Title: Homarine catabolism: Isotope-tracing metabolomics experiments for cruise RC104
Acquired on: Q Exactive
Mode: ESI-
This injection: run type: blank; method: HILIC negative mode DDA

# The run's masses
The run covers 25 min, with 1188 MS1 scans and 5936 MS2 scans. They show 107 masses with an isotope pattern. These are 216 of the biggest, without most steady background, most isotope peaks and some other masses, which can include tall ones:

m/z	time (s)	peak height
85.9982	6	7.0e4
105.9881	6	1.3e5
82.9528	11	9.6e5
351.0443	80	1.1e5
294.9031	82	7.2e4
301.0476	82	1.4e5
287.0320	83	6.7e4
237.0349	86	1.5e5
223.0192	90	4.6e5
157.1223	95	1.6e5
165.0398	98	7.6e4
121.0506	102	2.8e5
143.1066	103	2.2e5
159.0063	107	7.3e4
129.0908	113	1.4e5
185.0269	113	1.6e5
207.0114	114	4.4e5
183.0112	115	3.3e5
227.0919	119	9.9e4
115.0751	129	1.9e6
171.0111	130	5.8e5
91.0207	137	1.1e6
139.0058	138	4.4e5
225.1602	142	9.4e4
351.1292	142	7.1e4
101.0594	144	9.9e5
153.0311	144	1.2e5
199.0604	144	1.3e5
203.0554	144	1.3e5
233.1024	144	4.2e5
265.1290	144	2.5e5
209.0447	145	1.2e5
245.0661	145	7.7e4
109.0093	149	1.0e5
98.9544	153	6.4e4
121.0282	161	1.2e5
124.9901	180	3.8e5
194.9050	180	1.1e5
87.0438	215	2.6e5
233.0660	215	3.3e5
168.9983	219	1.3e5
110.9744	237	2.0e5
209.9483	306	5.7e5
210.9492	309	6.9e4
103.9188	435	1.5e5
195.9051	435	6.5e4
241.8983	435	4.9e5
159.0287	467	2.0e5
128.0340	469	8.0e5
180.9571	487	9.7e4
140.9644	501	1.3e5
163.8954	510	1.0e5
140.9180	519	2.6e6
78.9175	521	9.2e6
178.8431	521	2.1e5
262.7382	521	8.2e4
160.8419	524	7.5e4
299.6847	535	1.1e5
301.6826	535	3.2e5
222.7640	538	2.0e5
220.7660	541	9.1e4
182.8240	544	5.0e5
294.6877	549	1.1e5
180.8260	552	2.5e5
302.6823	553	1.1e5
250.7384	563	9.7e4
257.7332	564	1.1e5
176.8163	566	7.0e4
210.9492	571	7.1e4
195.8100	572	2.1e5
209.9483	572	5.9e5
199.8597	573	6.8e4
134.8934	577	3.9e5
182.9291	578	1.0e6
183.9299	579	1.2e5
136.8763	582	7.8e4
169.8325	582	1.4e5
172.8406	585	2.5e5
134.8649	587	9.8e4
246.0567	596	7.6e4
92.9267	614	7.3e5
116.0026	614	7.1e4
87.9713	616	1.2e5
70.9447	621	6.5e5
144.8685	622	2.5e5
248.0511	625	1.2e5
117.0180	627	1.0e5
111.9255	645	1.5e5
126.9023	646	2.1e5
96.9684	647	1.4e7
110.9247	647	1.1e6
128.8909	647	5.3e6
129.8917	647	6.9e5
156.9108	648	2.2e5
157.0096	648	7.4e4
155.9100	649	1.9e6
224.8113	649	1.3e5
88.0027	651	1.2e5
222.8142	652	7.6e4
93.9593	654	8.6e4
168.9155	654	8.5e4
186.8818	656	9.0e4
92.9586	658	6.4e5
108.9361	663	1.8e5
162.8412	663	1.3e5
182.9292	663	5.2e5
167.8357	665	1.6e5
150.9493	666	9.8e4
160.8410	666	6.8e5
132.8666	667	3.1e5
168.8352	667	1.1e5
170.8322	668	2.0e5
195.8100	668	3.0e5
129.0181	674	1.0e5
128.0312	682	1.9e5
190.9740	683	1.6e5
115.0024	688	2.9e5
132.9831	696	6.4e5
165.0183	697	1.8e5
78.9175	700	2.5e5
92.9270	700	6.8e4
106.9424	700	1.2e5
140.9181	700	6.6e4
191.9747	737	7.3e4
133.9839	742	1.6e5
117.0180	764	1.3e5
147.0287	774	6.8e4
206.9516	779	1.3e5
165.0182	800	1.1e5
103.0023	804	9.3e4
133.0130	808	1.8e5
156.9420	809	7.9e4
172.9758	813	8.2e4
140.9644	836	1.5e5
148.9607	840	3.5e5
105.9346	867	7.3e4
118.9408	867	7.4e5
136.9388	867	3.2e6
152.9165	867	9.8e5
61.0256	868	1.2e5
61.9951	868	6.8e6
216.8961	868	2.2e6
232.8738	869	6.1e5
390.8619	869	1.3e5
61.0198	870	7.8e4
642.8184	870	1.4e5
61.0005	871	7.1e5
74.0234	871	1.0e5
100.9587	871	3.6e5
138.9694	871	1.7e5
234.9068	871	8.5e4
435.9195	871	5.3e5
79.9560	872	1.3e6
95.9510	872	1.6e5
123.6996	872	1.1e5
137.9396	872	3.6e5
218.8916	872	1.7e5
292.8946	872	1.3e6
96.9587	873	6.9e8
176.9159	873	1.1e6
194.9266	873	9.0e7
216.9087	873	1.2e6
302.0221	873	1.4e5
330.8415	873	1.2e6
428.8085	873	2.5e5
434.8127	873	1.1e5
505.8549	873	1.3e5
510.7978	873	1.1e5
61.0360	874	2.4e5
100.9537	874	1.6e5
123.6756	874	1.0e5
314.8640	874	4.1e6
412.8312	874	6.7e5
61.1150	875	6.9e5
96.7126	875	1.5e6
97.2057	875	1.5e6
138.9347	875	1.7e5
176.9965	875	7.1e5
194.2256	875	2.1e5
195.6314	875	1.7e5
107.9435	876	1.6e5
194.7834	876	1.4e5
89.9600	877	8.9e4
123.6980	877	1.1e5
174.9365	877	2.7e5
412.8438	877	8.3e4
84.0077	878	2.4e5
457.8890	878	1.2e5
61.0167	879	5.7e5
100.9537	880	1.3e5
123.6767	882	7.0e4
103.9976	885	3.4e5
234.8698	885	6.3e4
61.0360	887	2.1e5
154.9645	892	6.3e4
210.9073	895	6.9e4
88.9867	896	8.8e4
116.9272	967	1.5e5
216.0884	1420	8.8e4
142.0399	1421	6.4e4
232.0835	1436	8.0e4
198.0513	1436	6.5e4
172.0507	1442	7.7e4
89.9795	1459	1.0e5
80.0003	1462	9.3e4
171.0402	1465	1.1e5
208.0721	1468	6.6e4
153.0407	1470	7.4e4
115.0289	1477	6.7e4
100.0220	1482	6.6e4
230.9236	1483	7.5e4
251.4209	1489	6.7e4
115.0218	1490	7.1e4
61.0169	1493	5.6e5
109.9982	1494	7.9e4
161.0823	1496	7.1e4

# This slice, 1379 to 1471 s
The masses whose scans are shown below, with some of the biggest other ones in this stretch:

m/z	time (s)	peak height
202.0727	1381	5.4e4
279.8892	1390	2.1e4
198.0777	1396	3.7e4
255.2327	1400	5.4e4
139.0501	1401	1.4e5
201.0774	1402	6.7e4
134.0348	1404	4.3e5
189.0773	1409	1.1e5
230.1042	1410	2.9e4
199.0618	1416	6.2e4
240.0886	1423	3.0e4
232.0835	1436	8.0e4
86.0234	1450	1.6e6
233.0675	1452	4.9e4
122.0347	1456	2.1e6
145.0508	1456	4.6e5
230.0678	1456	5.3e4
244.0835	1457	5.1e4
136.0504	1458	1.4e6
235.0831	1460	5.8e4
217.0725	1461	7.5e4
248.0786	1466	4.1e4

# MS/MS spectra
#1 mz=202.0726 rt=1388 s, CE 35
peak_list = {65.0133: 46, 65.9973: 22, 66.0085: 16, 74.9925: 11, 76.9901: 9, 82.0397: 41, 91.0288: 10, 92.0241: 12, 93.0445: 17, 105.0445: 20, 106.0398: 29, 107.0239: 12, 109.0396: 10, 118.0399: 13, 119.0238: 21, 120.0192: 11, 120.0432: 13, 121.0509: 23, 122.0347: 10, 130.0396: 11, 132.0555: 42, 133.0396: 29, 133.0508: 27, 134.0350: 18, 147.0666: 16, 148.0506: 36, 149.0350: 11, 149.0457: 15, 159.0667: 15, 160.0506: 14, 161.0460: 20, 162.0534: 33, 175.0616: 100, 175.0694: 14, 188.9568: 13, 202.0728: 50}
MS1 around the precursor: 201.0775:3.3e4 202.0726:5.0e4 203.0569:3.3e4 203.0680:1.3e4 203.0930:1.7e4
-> Precursor loses HCN to 175.0616, HNCO to 159.0667. By mass alone: 161.0460 C6H9O5-, 159.0667 C7H11O4-, 149.0457 C5H9O5-, 147.0666 C6H11O4-, 133.0508 C5H9O4-, 121.0509 C4H9O4-. Possible markers: 161.0460 (hexose fragment). No formula scored well. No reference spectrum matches.

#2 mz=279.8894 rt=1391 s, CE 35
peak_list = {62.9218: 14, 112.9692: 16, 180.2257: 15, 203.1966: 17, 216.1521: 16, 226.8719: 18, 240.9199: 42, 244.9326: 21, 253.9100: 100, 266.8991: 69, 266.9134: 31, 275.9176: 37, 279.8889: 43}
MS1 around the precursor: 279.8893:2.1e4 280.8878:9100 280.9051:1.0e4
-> Likely inorganic or metal-containing ion. Estimated probability 0.65.

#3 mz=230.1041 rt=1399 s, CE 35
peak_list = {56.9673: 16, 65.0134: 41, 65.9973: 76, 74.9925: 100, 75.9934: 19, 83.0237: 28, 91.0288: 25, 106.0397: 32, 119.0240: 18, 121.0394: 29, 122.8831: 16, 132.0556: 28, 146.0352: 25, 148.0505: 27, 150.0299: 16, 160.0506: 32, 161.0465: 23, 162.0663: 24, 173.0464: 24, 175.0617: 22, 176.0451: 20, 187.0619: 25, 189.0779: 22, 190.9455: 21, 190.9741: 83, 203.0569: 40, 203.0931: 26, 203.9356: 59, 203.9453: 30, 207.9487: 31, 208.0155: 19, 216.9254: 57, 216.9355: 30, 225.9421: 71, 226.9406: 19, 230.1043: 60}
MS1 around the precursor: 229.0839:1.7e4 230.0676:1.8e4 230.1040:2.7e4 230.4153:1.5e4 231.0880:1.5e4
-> By mass alone: 173.0464 C7H9O5-. No formula scored well. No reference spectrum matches. The spectrum may be mixed.

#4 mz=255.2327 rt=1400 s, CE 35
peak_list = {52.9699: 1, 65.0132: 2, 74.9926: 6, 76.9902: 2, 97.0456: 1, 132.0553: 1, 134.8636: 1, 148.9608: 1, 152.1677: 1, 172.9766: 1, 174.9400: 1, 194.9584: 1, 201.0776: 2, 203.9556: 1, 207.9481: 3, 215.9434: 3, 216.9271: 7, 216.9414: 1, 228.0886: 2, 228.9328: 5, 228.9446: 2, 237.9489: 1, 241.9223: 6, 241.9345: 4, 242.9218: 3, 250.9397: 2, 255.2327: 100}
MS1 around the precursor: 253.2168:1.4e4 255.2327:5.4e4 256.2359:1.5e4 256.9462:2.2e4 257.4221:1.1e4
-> Composition C16H31O2-; not identified further.

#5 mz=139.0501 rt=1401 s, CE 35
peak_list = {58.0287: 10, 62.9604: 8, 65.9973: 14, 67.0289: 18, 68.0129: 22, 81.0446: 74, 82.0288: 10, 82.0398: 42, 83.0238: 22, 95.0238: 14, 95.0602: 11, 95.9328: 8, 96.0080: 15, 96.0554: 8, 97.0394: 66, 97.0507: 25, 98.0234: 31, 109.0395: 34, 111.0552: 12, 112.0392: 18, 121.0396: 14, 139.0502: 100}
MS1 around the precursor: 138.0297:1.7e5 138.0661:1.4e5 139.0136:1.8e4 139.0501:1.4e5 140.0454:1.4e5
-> Precursor loses H2O to 121.0396, HCN to 112.0392, CH2O to 109.0395, C2H2O to 97.0394. No formula scored well. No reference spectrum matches.

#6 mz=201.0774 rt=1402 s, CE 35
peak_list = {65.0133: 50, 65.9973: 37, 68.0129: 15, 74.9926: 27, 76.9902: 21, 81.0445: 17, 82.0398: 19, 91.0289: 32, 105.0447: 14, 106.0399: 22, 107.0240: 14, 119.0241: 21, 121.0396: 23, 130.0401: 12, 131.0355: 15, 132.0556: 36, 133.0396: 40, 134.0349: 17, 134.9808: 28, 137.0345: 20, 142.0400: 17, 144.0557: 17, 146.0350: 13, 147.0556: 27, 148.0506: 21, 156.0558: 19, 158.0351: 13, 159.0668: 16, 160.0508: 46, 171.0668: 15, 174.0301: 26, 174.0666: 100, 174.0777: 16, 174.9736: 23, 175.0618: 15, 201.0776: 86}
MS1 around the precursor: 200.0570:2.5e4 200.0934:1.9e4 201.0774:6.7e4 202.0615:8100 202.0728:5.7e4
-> Precursor loses HCN to 174.0666, CH2O to 171.0668, C2H2O to 159.0668, CH3NO to 156.0558. By mass alone: 171.0668 C8H11O4-, 159.0668 C7H11O4-, 131.0355 C5H7O4-. No formula scored well. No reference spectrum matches.

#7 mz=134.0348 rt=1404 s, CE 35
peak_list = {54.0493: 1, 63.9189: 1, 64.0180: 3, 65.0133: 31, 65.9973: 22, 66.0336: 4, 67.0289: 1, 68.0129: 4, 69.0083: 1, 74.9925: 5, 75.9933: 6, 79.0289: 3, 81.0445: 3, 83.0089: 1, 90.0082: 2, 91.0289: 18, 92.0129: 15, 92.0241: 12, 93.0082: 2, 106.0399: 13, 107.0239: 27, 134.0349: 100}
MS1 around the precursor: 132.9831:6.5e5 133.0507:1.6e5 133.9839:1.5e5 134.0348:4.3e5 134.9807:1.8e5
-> Precursor loses HCN to 107.0239, CO to 106.0399, C2H2O to 92.0241, HNCO to 91.0289. No formula scored well. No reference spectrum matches.

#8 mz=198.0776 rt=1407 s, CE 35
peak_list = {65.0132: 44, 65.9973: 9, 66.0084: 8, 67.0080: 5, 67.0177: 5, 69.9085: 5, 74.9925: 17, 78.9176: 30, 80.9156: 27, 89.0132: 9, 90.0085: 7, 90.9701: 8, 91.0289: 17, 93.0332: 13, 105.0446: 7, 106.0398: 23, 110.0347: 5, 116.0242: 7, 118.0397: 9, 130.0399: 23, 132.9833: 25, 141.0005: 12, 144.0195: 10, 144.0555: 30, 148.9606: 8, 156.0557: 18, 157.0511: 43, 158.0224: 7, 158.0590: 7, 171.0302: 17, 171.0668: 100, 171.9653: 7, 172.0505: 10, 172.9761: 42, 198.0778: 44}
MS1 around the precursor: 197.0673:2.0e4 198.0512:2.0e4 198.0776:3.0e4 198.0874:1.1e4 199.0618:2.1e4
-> Precursor loses HCN to 171.0668. By mass alone: 171.0668 C8H11O4-, 157.0511 C7H9O4-. No formula scored well. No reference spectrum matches.

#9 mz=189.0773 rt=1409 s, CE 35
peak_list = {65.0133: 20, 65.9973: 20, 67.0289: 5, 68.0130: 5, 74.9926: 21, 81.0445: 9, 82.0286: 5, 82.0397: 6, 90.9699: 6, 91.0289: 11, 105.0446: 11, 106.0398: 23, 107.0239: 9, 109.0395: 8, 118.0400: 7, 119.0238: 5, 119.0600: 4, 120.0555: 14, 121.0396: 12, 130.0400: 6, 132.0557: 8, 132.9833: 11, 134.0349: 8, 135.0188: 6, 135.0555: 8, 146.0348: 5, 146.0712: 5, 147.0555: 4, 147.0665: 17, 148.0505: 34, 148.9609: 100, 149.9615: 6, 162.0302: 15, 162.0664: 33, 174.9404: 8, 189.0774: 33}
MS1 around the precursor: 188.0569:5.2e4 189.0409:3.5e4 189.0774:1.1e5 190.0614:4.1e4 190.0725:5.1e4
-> Precursor loses HCN to 162.0664, C2H2O to 147.0665. By mass alone: 147.0665 C6H11O4-. No formula scored well. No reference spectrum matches.

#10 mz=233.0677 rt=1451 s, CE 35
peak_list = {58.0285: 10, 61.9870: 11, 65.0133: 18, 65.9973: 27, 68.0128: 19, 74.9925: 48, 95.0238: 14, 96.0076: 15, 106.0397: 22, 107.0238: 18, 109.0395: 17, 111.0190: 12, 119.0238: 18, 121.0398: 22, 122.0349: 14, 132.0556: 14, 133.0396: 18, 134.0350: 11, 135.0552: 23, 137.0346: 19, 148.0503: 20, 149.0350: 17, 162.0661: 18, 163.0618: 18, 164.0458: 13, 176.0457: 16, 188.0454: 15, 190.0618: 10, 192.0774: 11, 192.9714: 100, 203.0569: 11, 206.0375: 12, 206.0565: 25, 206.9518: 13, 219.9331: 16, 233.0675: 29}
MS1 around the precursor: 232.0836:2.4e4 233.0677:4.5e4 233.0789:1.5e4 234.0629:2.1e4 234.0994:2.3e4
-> Tentative composition C10H9N4O3-. A better scan would help confirm this.

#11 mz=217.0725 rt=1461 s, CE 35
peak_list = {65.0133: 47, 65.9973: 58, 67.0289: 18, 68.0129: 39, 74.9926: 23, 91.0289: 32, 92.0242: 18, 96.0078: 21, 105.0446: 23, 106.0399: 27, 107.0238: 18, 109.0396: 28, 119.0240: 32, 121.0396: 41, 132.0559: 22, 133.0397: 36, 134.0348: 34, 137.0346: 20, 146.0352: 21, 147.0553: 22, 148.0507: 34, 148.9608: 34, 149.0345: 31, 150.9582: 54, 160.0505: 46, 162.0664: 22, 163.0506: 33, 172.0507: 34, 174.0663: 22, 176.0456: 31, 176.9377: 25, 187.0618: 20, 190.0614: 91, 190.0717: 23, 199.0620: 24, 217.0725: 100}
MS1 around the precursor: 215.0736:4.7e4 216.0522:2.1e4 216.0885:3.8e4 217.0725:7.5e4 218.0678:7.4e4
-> Tentative composition C10H9N4O2-. May be an in-source fragment.

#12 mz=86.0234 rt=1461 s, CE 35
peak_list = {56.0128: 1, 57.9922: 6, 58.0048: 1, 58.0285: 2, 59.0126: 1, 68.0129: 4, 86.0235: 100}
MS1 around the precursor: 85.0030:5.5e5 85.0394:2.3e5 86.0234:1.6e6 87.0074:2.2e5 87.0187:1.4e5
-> Precursor loses H2O to 68.0129, HCN to 59.0126, CO to 58.0285, C2H4 to 57.9922. No formula scored well. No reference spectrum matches.

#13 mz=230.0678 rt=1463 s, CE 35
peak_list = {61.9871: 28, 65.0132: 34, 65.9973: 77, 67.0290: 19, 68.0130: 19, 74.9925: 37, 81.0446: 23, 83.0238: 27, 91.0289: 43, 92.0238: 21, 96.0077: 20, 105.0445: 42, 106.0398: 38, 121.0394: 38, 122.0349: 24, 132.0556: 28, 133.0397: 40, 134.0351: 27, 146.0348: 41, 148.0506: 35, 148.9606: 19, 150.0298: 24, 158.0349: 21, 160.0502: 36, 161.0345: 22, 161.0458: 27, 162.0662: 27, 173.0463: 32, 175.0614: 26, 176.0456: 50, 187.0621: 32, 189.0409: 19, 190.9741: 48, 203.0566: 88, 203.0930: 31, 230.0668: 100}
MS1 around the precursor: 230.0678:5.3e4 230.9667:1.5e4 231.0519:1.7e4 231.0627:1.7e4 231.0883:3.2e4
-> Precursor loses HCN to 203.0566, HNCO to 187.0621. By mass alone: 173.0463 C7H9O5-, 161.0458 C6H9O5-. Possible markers: 161.0458 (hexose fragment). No formula scored well. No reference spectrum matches.

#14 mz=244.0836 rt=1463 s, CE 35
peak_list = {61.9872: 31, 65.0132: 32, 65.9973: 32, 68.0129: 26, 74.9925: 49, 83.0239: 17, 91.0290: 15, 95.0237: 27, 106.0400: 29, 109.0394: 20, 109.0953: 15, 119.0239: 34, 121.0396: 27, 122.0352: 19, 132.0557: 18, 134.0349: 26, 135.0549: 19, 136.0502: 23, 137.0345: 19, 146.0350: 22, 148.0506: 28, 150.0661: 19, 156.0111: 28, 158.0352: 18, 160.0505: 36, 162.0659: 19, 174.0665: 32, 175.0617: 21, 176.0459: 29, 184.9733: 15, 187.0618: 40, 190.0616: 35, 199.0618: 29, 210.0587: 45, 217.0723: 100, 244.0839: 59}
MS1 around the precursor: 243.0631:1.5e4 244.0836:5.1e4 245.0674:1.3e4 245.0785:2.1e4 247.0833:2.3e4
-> Tentative composition C11H10N5O2-. A better scan would help confirm this.

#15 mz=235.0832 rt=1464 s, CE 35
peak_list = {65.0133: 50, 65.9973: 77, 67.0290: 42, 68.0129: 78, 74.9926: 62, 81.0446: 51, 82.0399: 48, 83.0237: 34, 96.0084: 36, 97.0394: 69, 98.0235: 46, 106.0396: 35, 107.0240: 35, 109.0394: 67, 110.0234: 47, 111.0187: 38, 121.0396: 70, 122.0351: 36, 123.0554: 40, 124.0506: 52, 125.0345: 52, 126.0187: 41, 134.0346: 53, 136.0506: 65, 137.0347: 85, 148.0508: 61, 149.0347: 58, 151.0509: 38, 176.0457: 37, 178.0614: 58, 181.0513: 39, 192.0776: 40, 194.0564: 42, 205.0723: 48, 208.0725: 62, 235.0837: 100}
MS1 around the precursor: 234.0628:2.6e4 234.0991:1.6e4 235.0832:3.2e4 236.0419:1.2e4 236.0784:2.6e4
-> Tentative composition C10H11N4O3-. A better scan would help confirm this.

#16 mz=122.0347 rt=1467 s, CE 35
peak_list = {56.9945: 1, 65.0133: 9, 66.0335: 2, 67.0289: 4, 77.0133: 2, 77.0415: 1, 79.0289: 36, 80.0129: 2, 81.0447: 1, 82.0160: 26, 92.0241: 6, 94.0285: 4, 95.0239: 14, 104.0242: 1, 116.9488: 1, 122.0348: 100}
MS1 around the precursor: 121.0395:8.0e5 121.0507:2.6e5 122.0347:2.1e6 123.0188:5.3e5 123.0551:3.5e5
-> Precursor loses HCN to 95.0239, CH2O to 92.0241, HNCO to 79.0289. No formula scored well. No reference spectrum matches.

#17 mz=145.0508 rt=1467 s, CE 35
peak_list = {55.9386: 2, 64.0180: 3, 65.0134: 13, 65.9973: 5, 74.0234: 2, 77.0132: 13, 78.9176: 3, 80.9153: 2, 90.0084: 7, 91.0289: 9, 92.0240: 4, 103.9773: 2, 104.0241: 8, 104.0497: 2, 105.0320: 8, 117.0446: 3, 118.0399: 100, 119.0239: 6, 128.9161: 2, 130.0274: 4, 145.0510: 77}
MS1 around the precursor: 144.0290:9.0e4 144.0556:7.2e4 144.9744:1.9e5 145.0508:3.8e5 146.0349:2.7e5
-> Tentative composition C6H9O4-. This ion alone may not settle the call. Some main peaks are unassigned, so the spectrum may be mixed.

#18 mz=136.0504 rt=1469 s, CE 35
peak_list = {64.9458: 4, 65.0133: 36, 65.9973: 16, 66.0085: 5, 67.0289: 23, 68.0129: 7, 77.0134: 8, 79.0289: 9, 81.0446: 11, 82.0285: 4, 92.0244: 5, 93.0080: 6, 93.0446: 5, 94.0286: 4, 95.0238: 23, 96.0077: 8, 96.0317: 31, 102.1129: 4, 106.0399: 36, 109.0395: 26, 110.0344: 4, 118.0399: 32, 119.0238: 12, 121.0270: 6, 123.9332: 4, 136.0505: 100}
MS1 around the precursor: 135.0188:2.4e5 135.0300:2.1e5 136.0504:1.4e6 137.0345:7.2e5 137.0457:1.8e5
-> Precursor loses NH3 to 119.0238, H2O to 118.0399, HCN to 109.0395, CH2O to 106.0399. No formula scored well. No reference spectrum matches.

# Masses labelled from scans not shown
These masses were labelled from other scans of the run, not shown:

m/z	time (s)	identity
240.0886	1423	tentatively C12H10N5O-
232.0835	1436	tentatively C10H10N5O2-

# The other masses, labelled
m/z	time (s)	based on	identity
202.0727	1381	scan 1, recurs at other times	unknown (perhaps background, or a peak's tail)
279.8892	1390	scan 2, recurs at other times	probably an inorganic or metal-containing ion (perhaps background, or a peak's tail)
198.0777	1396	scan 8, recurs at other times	unknown (perhaps background, or a peak's tail)
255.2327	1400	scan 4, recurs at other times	probably C16H31O2- (perhaps background, or a peak's tail)
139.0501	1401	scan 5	unknown
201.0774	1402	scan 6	unknown
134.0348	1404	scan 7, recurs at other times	unknown (perhaps background, or a peak's tail)
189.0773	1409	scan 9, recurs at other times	unknown (perhaps background, or a peak's tail)
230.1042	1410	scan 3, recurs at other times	unknown (perhaps background, or a peak's tail)
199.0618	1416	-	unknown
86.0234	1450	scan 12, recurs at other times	unknown (perhaps background, or a peak's tail)
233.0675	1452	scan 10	tentatively C10H9N4O3-
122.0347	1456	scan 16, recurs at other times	unknown (perhaps background, or a peak's tail)
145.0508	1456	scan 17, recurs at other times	tentatively C6H9O4- (the spectrum may be mixed) (perhaps background, or a peak's tail)
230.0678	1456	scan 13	unknown
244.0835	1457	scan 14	tentatively C11H10N5O2-
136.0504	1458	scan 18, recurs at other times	unknown (perhaps background, or a peak's tail)
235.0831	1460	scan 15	tentatively C10H11N4O3-
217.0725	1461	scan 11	tentatively C10H9N4O2-
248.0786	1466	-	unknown